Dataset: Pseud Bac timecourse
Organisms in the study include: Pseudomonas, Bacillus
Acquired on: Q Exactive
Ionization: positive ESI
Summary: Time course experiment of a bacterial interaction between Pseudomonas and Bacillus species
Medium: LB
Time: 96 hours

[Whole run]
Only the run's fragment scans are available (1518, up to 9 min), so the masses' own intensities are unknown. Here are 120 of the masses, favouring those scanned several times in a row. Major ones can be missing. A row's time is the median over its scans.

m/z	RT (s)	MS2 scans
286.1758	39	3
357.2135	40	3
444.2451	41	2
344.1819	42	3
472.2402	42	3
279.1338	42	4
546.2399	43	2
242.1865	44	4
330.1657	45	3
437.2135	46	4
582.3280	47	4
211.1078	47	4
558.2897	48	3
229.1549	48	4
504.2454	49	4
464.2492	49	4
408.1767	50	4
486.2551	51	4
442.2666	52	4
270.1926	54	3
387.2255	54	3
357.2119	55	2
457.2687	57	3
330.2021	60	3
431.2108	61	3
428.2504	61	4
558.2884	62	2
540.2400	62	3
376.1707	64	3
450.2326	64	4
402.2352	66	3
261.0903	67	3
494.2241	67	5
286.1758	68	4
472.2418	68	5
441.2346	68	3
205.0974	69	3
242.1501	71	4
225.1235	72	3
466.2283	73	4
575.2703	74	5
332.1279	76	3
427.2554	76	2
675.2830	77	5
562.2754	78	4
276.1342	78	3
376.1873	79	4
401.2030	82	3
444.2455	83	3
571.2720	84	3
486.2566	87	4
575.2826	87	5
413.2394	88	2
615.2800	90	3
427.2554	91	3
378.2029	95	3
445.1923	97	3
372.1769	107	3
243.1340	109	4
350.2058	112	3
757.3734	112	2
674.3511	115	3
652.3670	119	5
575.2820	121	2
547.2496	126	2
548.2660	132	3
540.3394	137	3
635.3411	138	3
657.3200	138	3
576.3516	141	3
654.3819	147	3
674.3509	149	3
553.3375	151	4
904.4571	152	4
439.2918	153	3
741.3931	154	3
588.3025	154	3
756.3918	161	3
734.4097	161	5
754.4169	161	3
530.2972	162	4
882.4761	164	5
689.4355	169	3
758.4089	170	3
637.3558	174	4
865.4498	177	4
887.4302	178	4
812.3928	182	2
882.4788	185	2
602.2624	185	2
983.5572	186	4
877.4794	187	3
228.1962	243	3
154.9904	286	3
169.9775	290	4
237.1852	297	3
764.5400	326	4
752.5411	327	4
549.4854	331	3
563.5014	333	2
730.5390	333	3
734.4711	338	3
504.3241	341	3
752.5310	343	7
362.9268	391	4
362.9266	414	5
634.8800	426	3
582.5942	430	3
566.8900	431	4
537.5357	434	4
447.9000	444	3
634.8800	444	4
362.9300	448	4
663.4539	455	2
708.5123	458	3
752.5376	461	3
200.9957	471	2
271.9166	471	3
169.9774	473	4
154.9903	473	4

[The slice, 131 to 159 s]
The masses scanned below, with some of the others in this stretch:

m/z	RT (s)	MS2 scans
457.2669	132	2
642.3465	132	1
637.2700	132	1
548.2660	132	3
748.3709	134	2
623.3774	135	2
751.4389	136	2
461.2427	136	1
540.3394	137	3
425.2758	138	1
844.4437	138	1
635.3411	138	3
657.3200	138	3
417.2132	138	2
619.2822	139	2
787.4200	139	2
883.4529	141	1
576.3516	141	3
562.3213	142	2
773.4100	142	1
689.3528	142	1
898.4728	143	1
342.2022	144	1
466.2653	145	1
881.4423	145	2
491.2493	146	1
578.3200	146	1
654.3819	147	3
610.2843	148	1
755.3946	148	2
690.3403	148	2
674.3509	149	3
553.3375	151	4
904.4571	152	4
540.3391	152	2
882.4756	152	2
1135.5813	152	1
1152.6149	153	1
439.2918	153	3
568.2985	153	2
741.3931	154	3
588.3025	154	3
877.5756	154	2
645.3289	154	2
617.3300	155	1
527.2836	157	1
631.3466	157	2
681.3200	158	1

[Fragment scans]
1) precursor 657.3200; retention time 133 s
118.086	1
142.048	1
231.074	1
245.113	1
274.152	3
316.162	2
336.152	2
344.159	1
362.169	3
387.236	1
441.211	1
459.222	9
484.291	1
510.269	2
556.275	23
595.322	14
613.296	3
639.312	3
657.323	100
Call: C30H46N6NaO9+; most likely C30H46N6O9 as [M+Na]+. No structure assigned. Estimated probability 1.00. Likely class: Polypeptides.
Peak formulas, by exact mass: 274.152 C13H21N3NaO2+; 362.169 C16H25N3NaO5+; 556.275 C26H39N5NaO7+; 595.322 C29H44N6NaO6+; 639.312 C30H44N6NaO8+; 657.323 precursor
Ranked candidates for C30H46N6O9 [M+Na]+: CC(C)CC(NC(=O)C1CCCN1C(=O)C1CCC(=O)N1)C(=O)N1CCCC1C(=O)N1CCCC1C(=O)NC(C(=O)O)C(C)O (in silico) (13%); CCC(C)C(NC(=O)C1CCCN1C(=O)C1CCC(=O)N1)C(=O)N1CCCC1C(=O)N1CCCC1C(=O)NC(C(=O)O)C(C)O (in silico) (7%); none of these (80%)

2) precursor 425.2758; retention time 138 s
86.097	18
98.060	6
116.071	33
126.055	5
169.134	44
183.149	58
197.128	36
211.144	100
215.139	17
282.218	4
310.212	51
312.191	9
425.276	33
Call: C21H37N4O5+; most likely C21H36N4O5 as [M+H]+. No structure assigned. Estimated probability 1.00.
Peak formulas, by exact mass: 86.097 C5H12N+; 98.060 C5H8NO+; 116.071 C5H10NO2+; 126.055 C6H8NO2+; 169.134 C9H17N2O+; 183.149 C10H19N2O+; 197.128 C10H17N2O2+; 211.144 C11H19N2O2+; 215.139 C10H19N2O3+; 310.212 C16H28N3O3+; 312.191 C15H26N3O4+; 425.276 precursor
Ranked candidates for C21H36N4O5 [M+H]+: CC(C)CC(N)C(=O)N1CCCC1C(=O)NC(C(=O)N1CCCC1C(=O)O)C(C)C (in silico) (14%); CCC(C)C(N)C(=O)N1CCCC1C(=O)NC(C(=O)N1CCCC1C(=O)O)C(C)C (in silico) (4%); none of these (82%)

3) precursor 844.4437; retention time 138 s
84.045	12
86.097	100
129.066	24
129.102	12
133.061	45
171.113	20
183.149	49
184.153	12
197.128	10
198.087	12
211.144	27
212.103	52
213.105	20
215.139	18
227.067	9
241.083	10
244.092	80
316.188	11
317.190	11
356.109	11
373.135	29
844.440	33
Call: Best ion formula, uncertain: C36H62N9O14+. This ion alone may not settle the call. Estimated probability 0.58.
Peak formulas, by exact mass: 84.045 C4H6NO+; 86.097 C5H12N+; 129.066 C5H9N2O2+; 129.102 C6H13N2O+; 133.061 C4H9N2O3+; 171.113 C8H15N2O2+; 183.149 C10H19N2O+; 197.128 C10H17N2O2+; 198.087 C8H12N3O3+; 211.144 C11H19N2O2+; 212.103 C9H14N3O3+; 215.139 C10H19N2O3+; 244.092 C9H14N3O5+; 356.109 C14H18N3O8+; 844.440 precursor

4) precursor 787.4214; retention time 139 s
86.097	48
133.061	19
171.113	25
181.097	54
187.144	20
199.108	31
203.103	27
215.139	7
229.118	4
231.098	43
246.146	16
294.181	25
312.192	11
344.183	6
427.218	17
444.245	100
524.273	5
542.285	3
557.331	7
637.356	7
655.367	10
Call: C34H59N8O13+; most likely C34H58N8O13 as [M+H]+. No structure assigned. Estimated probability 0.93.
Peak formulas, by exact mass: 86.097 C5H12N+; 133.061 C4H9N2O3+; 171.113 C8H15N2O2+; 181.097 C9H13N2O2+; 187.144 C9H19N2O2+; 199.108 C9H15N2O3+; 203.103 C8H15N2O4+; 215.139 C10H19N2O3+; 231.098 C9H15N2O5+; 294.181 C15H24N3O3+; 312.192 C15H26N3O4+; 524.273 C24H38N5O8+; 655.367 C30H51N6O10+

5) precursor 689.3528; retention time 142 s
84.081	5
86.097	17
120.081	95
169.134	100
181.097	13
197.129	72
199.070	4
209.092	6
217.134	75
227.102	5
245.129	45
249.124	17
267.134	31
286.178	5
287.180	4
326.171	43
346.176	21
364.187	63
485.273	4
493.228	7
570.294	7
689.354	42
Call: [M+H]+ of C33H48N6O10; a weak lead is CC(C)C(NC(=O)C1CCCN1)C(=O)NC(CCC(=O)O)C(=O)N1CCCC1C(=O)NC(Cc1ccccc1)C(=O)NC(C(=O)O)C(C)O or something close to it. Estimated probability 0.52.
Peak formulas, by exact mass: 84.081 C5H10N+; 86.097 C5H12N+; 120.081 C8H10N+; 169.134 C9H17N2O+; 181.097 C9H13N2O2+; 197.129 C10H17N2O2+; 209.092 C10H13N2O3+; 217.134 C13H17N2O+; 227.102 C10H15N2O4+; 245.129 C14H17N2O2+; 249.124 C13H17N2O3+; 267.134 C13H19N2O4+; 287.180 C22H23+; 326.171 C15H24N3O5+; 346.176 C18H24N3O4+; 364.187 C18H26N3O5+; 493.228 C23H33N4O8+; 689.354 precursor
Ranked candidates for C33H48N6O10 [M+H]+: CC(C)C(NC(=O)C1CCCN1)C(=O)NC(CCC(=O)O)C(=O)N1CCCC1C(=O)NC(Cc1ccccc1)C(=O)NC(C(=O)O)C(C)O (33%); none of these (67%)

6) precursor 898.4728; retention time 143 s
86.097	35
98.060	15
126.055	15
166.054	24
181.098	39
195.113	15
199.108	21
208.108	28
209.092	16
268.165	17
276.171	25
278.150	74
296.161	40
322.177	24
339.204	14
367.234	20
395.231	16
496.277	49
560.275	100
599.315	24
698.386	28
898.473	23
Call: Small ions: 126.055 C6H8NO2+, 98.060 C5H8NO+, 86.097 C5H12N+. Often a marker: 86.097 (leucine or isoleucine immonium); isomers are possible.

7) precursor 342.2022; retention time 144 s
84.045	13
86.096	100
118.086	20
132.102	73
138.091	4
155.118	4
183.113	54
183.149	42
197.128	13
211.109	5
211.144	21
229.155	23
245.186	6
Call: The ion is C16H28N3O5+. Estimated probability 0.97.
Peak formulas, by exact mass: 84.045 C4H6NO+; 86.096 C5H12N+; 118.086 C5H12NO2+; 132.102 C6H14NO2+; 138.091 C8H12NO+; 183.113 C9H15N2O2+; 183.149 C10H19N2O+; 197.128 C10H17N2O2+; 211.109 C10H15N2O3+; 211.144 C11H19N2O2+; 229.155 C11H21N2O3+; 245.186 C12H25N2O3+

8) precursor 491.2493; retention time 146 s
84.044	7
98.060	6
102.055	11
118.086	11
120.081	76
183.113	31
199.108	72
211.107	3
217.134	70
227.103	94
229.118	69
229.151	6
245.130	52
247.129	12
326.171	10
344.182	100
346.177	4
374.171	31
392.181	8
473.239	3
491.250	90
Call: C24H35N4O7+; most likely C24H34N4O7 as [M+H]+. No structure assigned. Estimated probability 1.00. Likely class: Polypeptides.
Peak formulas, by exact mass: 84.044 C4H6NO+; 98.060 C5H8NO+; 102.055 C4H8NO2+; 118.086 C5H12NO2+; 120.081 C8H10N+; 183.113 C9H15N2O2+; 199.108 C9H15N2O3+; 217.134 C13H17N2O+; 227.103 C10H15N2O4+; 229.118 C10H17N2O4+; 245.130 C14H17N2O2+; 247.129 C10H19N2O5+; 326.171 C15H24N3O5+; 344.182 C15H26N3O6+; 346.177 C18H24N3O4+; 374.171 C19H24N3O5+; 392.181 C19H26N3O6+; 491.250 precursor
Ranked candidates for C24H34N4O7 [M+H]+: CC(C)C(NC(=O)C(CCC(=O)O)NC(=O)C1CCCN1C(=O)C(N)Cc1ccccc1)C(=O)O (in silico) (23%); none of these (77%)

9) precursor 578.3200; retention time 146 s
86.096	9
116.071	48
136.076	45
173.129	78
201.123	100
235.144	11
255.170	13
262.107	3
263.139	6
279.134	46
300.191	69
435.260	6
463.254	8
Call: C28H44N5O8+; most likely C28H43N5O8 as [M+H]+. No structure assigned. Estimated probability 0.92.
Peak formulas, by exact mass: 86.096 C5H12N+; 116.071 C5H10NO2+; 136.076 C8H10NO+; 173.129 C8H17N2O2+; 201.123 C9H17N2O3+; 235.144 C13H19N2O2+; 255.170 C13H23N2O3+; 263.139 C14H19N2O3+; 279.134 C14H19N2O4+; 300.191 C14H26N3O4+; 435.260 C22H35N4O5+; 463.254 C23H35N4O6+
Ranked candidates for C28H43N5O8 [M+H]+: CC(C)CC(NC(=O)C(N)CO)C(=O)NC(C(=O)NC(Cc1ccc(O)cc1)C(=O)N1CCCC1C(=O)O)C(C)C (in silico) (10%); none of these (90%)

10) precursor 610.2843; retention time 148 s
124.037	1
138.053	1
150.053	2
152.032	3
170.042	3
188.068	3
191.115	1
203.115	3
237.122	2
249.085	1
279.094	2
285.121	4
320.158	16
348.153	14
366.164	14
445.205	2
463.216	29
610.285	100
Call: C29H41N5NaO8+; most likely C29H41N5O8 as [M+Na]+. No structure assigned. Estimated probability 0.99.
Peak formulas, by exact mass: 150.053 C6H9NNaO2+; 152.032 C5H7NNaO3+; 170.042 C5H9NNaO4+; 188.068 C9H11NNaO2+; 203.115 C10H16N2NaO+; 237.122 C10H18N2NaO3+; 249.085 C10H14N2NaO4+; 279.094 C8H15N4O7+; 348.153 C15H23N3NaO5+; 445.205 C20H30N4NaO6+; 463.216 C20H32N4NaO7+; 610.285 precursor
Ranked candidates for C29H41N5O8 [M+Na]+: CC(C)C(NC(=O)C1CCCN1)C(=O)NC(CCC(=O)O)C(=O)N1CCCC1C(=O)NC(Cc1ccccc1)C(=O)O (25%); CC(C)C(N)C(=O)N1CCCC1C(=O)NC(CCC(=O)O)C(=O)N1CCCC1C(=O)NC(Cc1ccccc1)C(=O)O (in silico) (6%); none of these (69%)

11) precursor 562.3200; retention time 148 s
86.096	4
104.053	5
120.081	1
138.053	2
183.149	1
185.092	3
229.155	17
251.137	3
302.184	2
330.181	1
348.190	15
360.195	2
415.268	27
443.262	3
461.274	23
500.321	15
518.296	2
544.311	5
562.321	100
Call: [M+Na]+ of C26H45N5O7; a weak lead is CCC(C)C(N)C(=O)N1CCCC1C(=O)N1CCCC1C(=O)NC(CC(C)C)C(=O)NC(C(=O)O)C(C)O or something close to it. Estimated probability 0.52. Likely class: Polypeptides.
Peak formulas, by exact mass: 86.096 C5H12N+; 138.053 C5H9NNaO2+; 183.149 C10H19N2O+; 185.092 C8H13N2O3+; 229.155 C11H21N2O3+; 251.137 C11H20N2NaO3+; 302.184 C15H25N3NaO2+; 348.190 C16H27N3NaO4+; 443.262 C22H36N4NaO4+; 461.274 C22H38N4NaO5+; 500.321 C25H43N5NaO4+; 544.311 C26H43N5NaO6+; 562.321 precursor
Ranked candidates for C26H45N5O7 [M+Na]+: CCC(C)C(N)C(=O)N1CCCC1C(=O)N1CCCC1C(=O)NC(CC(C)C)C(=O)NC(C(=O)O)C(C)O (26%); CCC(C)C(N)C(=O)N1CCCC1C(=O)N1CCCC1C(=O)NC(C(=O)NC(C(=O)O)C(C)O)C(C)CC (in silico) (5%); CC(C)CC(N)C(=O)N1CCCC1C(=O)N1CCCC1C(=O)NC(CC(C)C)C(=O)NC(C(=O)O)C(C)O (in silico) (3%); CCC(C)C(NC(=O)C1CCCN1C(=O)C1CCCN1C(=O)C(N)CC(C)C)C(=O)NC(C(=O)O)C(C)O (in silico) (3%); none of these (63%)

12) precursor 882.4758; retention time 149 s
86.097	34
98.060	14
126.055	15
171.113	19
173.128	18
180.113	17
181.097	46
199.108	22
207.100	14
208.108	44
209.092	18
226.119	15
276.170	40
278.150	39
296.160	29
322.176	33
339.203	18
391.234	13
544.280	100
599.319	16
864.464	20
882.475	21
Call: Neutral losses: H2O to 864.464. Small ions: 173.128 C8H17N2O2+, 171.113 C8H15N2O2+, 126.055 C6H8NO2+, 98.060 C5H8NO+, 86.097 C5H12N+. Often a marker: 86.097 (leucine or isoleucine immonium); isomers are possible.

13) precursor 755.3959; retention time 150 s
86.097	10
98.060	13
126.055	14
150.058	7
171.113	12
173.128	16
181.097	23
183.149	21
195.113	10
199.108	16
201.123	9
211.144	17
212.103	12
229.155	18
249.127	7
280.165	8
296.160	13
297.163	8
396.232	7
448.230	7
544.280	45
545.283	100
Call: C33H55N8O12+; most likely C33H54N8O12 as [M+H]+. No structure assigned. A better scan would help confirm this. Estimated probability 0.78.
Peak formulas, by exact mass: 86.097 C5H12N+; 98.060 C5H8NO+; 126.055 C6H8NO2+; 171.113 C8H15N2O2+; 173.128 C8H17N2O2+; 181.097 C9H13N2O2+; 183.149 C10H19N2O+; 195.113 C10H15N2O2+; 199.108 C9H15N2O3+; 201.123 C9H17N2O3+; 211.144 C11H19N2O2+; 212.103 C9H14N3O3+; 229.155 C11H21N2O3+; 280.165 C14H22N3O3+; 296.160 C14H22N3O4+; 396.232 C28H30NO+

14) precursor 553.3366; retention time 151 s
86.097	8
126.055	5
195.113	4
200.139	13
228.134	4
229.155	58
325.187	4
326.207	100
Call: [M+H]+ of C26H44N6O7; a weak lead is CCC(C)C(NC(=O)C(N)CC(N)=O)C(=O)N1CCCC1C(=O)N1CCCC1C(=O)NC(CC(C)C)C(=O)O or something close to it. Estimated probability 0.53.
Peak formulas, by exact mass: 86.097 C5H12N+; 126.055 C6H8NO2+; 200.139 C9H18N3O2+; 229.155 C11H21N2O3+; 326.207 C16H28N3O4+

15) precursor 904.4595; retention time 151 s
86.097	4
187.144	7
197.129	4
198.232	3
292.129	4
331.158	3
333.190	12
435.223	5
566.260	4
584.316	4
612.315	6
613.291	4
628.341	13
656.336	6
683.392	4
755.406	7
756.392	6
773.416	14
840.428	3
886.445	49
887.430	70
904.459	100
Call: Best ion formula, uncertain: C42H66N9O11S+. A better scan would help confirm this.

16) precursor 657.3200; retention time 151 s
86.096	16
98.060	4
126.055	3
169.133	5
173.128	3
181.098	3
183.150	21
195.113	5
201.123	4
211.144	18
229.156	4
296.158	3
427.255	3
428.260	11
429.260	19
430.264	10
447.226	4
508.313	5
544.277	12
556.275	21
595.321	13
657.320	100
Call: Best ion formula, uncertain: C30H46N6NaO9+. A better scan would help confirm this. Estimated probability 0.71.
Peak formulas, by exact mass: 86.096 C5H12N+; 98.060 C5H8NO+; 126.055 C6H8NO2+; 169.133 C9H17N2O+; 173.128 C8H17N2O2+; 181.098 C9H13N2O2+; 183.150 C10H19N2O+; 195.113 C10H15N2O2+; 201.123 C9H17N2O3+; 211.144 C11H19N2O2+; 229.156 C14H22NaO+; 296.158 C12H23N3NaO4+; 427.255 C20H35N4O6+; 430.264 C17H37N5NaO6+; 556.275 C26H39N5NaO7+; 595.321 C29H44N6NaO6+; 657.320 precursor
Ranked candidates for C30H46N6O9 [M+Na]+: CC(C)CC(NC(=O)C1CCCN1C(=O)C1CCC(=O)N1)C(=O)N1CCCC1C(=O)N1CCCC1C(=O)NC(C(=O)O)C(C)O (in silico) (8%); CCC(C)C(NC(=O)C1CCCN1C(=O)C1CCC(=O)N1)C(=O)N1CCCC1C(=O)N1CCCC1C(=O)NC(C(=O)O)C(C)O (in silico) (5%); none of these (87%)

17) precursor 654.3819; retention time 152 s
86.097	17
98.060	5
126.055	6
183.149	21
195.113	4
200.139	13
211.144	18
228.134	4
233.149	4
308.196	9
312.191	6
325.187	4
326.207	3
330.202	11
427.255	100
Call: [M+H]+ of C30H51N7O9; a weak lead is CCC(C)C(NC(=O)C(N)CC(N)=O)C(=O)N1CCCC1C(=O)N1CCCC1C(=O)NC(CC(C)C)C(=O)NC(C(=O)O)C(C)O or something close to it. Estimated probability 0.52. Likely class: Polypeptides.
Peak formulas, by exact mass: 86.097 C5H12N+; 98.060 C5H8NO+; 126.055 C6H8NO2+; 183.149 C10H19N2O+; 195.113 C10H15N2O2+; 200.139 C9H18N3O2+; 211.144 C11H19N2O2+; 228.134 C10H18N3O3+; 233.149 C10H21N2O4+; 308.196 C16H26N3O3+; 312.191 C15H26N3O4+; 427.255 C20H35N4O6+
Ranked candidates for C30H51N7O9 [M+H]+: CCC(C)C(NC(=O)C(N)CC(N)=O)C(=O)N1CCCC1C(=O)N1CCCC1C(=O)NC(CC(C)C)C(=O)NC(C(=O)O)C(C)O (37%); CC(C)CC(NC(=O)C1CCCN1C(=O)C1CCCN1C(=O)C(CC(C)C)NC(=O)C(N)CC(N)=O)C(=O)NC(C(=O)O)C(C)O (6%); none of these (57%)

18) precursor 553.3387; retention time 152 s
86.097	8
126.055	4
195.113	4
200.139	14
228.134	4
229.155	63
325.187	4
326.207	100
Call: Small ions: 86.097 C5H12N+. Candidate ion formulas, none certain: C31H45N4O5+ 0.22.

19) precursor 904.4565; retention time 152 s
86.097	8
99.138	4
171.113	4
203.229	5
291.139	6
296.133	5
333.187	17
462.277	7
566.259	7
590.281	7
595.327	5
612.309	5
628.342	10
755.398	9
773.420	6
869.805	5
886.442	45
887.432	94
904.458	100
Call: Best ion formula, uncertain: C42H66N9O11S+. A better scan would help confirm this. Estimated probability 0.73.
Peak formulas, by exact mass: 86.097 C5H12N+; 171.113 C8H15N2O2+; 755.398 C38H55N6O10+; 887.432 C42H63N8O11S+; 904.458 precursor

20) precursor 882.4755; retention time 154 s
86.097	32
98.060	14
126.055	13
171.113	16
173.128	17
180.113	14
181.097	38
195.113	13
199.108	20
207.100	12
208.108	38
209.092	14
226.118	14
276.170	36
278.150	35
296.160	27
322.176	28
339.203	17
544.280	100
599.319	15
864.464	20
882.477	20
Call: Neutral losses: H2O to 864.464. Small ions: 173.128 C8H17N2O2+, 171.113 C8H15N2O2+, 126.055 C6H8NO2+, 98.060 C5H8NO+, 86.097 C5H12N+. Often a marker: 86.097 (leucine or isoleucine immonium); isomers are possible.

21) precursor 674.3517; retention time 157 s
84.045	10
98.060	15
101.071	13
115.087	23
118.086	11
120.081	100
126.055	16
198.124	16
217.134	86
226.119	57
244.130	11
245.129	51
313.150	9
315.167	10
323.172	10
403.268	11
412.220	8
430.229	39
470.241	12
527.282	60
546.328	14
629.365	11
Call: Likely CC(C)C(NC(=O)C(CO)NC(=O)C(CCC(N)=O)NC(=O)C1CCCN1C(=O)C1CCCN1C(=O)C(N)Cc1ccccc1)C(=O)O or a close isomer (C32H47N7O9, [M+H]+). Estimated probability 0.74. Likely class: Polypeptides.
Peak formulas, by exact mass: 84.045 C4H6NO+; 98.060 C5H8NO+; 101.071 C4H9N2O+; 115.087 C5H11N2O+; 118.086 C5H12NO2+; 120.081 C8H10N+; 126.055 C6H8NO2+; 198.124 C9H16N3O2+; 217.134 C13H17N2O+; 226.119 C10H16N3O3+; 244.130 C10H18N3O4+; 245.129 C14H17N2O2+; 315.167 C13H23N4O5+; 323.172 C15H23N4O4+; 403.268 C21H39O7+; 412.220 C18H30N5O6+; 430.229 C18H32N5O7+; 470.241 C24H32N5O5+; 527.282 C23H39N6O8+; 546.328 C28H44N5O6+

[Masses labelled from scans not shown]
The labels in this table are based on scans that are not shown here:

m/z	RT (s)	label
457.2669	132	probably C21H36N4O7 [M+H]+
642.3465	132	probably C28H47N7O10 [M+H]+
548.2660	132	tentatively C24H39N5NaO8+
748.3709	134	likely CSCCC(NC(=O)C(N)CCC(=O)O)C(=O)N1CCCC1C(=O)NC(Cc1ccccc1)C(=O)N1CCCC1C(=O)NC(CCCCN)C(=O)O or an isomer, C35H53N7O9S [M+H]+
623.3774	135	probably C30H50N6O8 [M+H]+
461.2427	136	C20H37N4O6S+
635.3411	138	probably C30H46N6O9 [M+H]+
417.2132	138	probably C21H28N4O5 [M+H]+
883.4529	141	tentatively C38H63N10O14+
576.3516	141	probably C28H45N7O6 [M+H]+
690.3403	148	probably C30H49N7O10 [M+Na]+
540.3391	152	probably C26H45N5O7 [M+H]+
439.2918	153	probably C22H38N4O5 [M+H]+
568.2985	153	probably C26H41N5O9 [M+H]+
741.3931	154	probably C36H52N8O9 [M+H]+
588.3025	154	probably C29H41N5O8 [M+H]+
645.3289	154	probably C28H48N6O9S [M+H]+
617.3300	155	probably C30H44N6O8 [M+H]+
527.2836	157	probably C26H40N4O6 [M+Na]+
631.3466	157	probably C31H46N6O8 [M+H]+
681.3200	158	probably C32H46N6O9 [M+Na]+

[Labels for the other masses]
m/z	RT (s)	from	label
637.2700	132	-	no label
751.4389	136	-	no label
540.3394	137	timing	probably [M+H]+ of the molecule that gives 562.3213 (C26H45N5O7)
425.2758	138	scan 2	probably C21H36N4O5 [M+H]+
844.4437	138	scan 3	tentatively C36H62N9O14+
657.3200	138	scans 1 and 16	probably C30H46N6O9 [M+Na]+
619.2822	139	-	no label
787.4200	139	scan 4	probably C34H58N8O13 [M+H]+
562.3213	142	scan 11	tentatively CCC(C)C(N)C(=O)N1CCCC1C(=O)N1CCCC1C(=O)NC(CC(C)C)C(=O)NC(C(=O)O)C(C)O or an isomer, C26H45N5O7 [M+Na]+
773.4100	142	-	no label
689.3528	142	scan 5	tentatively CC(C)C(NC(=O)C1CCCN1)C(=O)NC(CCC(=O)O)C(=O)N1CCCC1C(=O)NC(Cc1ccccc1)C(=O)NC(C(=O)O)C(C)O or an isomer, C33H48N6O10 [M+H]+
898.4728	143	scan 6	no label
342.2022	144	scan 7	C16H28N3O5+
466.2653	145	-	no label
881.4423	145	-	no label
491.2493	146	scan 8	probably C24H34N4O7 [M+H]+
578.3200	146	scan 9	probably C28H43N5O8 [M+H]+
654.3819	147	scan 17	tentatively CCC(C)C(NC(=O)C(N)CC(N)=O)C(=O)N1CCCC1C(=O)N1CCCC1C(=O)NC(CC(C)C)C(=O)NC(C(=O)O)C(C)O or an isomer, C30H51N7O9 [M+H]+
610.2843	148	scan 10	probably C29H41N5O8 [M+Na]+
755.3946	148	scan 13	probably C33H54N8O12 [M+H]+
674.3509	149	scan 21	likely CC(C)C(NC(=O)C(CO)NC(=O)C(CCC(N)=O)NC(=O)C1CCCN1C(=O)C1CCCN1C(=O)C(N)Cc1ccccc1)C(=O)O or an isomer, C32H47N7O9 [M+H]+
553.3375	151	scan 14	tentatively CCC(C)C(NC(=O)C(N)CC(N)=O)C(=O)N1CCCC1C(=O)N1CCCC1C(=O)NC(CC(C)C)C(=O)O or an isomer, C26H44N6O7 [M+H]+
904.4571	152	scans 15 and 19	tentatively C42H66N9O11S+
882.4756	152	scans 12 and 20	no label
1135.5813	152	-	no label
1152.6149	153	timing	probably [2M+NH4]+ of the molecule that gives 568.2985 (C26H41N5O9)
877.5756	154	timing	probably [2M+H]+ of the molecule that gives 439.2918 (C22H38N4O5)

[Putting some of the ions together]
- At 142 s, 2 masses probably come from one molecule, tentatively CCC(C)C(N)C(=O)N1CCCC1C(=O)N1CCCC1C(=O)NC(CC(C)C)C(=O)NC(C(=O)O)C(C)O or an isomer (C26H45N5O7): 562.3213 [M+Na]+ and 540.3394 [M+H]+.
- At 153 s, 2 masses probably come from one molecule, C22H38N4O5: 439.2918 [M+H]+ and 877.5756 [2M+H]+.
- At 153 s, 2 masses probably come from one molecule, C26H41N5O9: 568.2985 [M+H]+ and 1152.6149 [2M+NH4]+.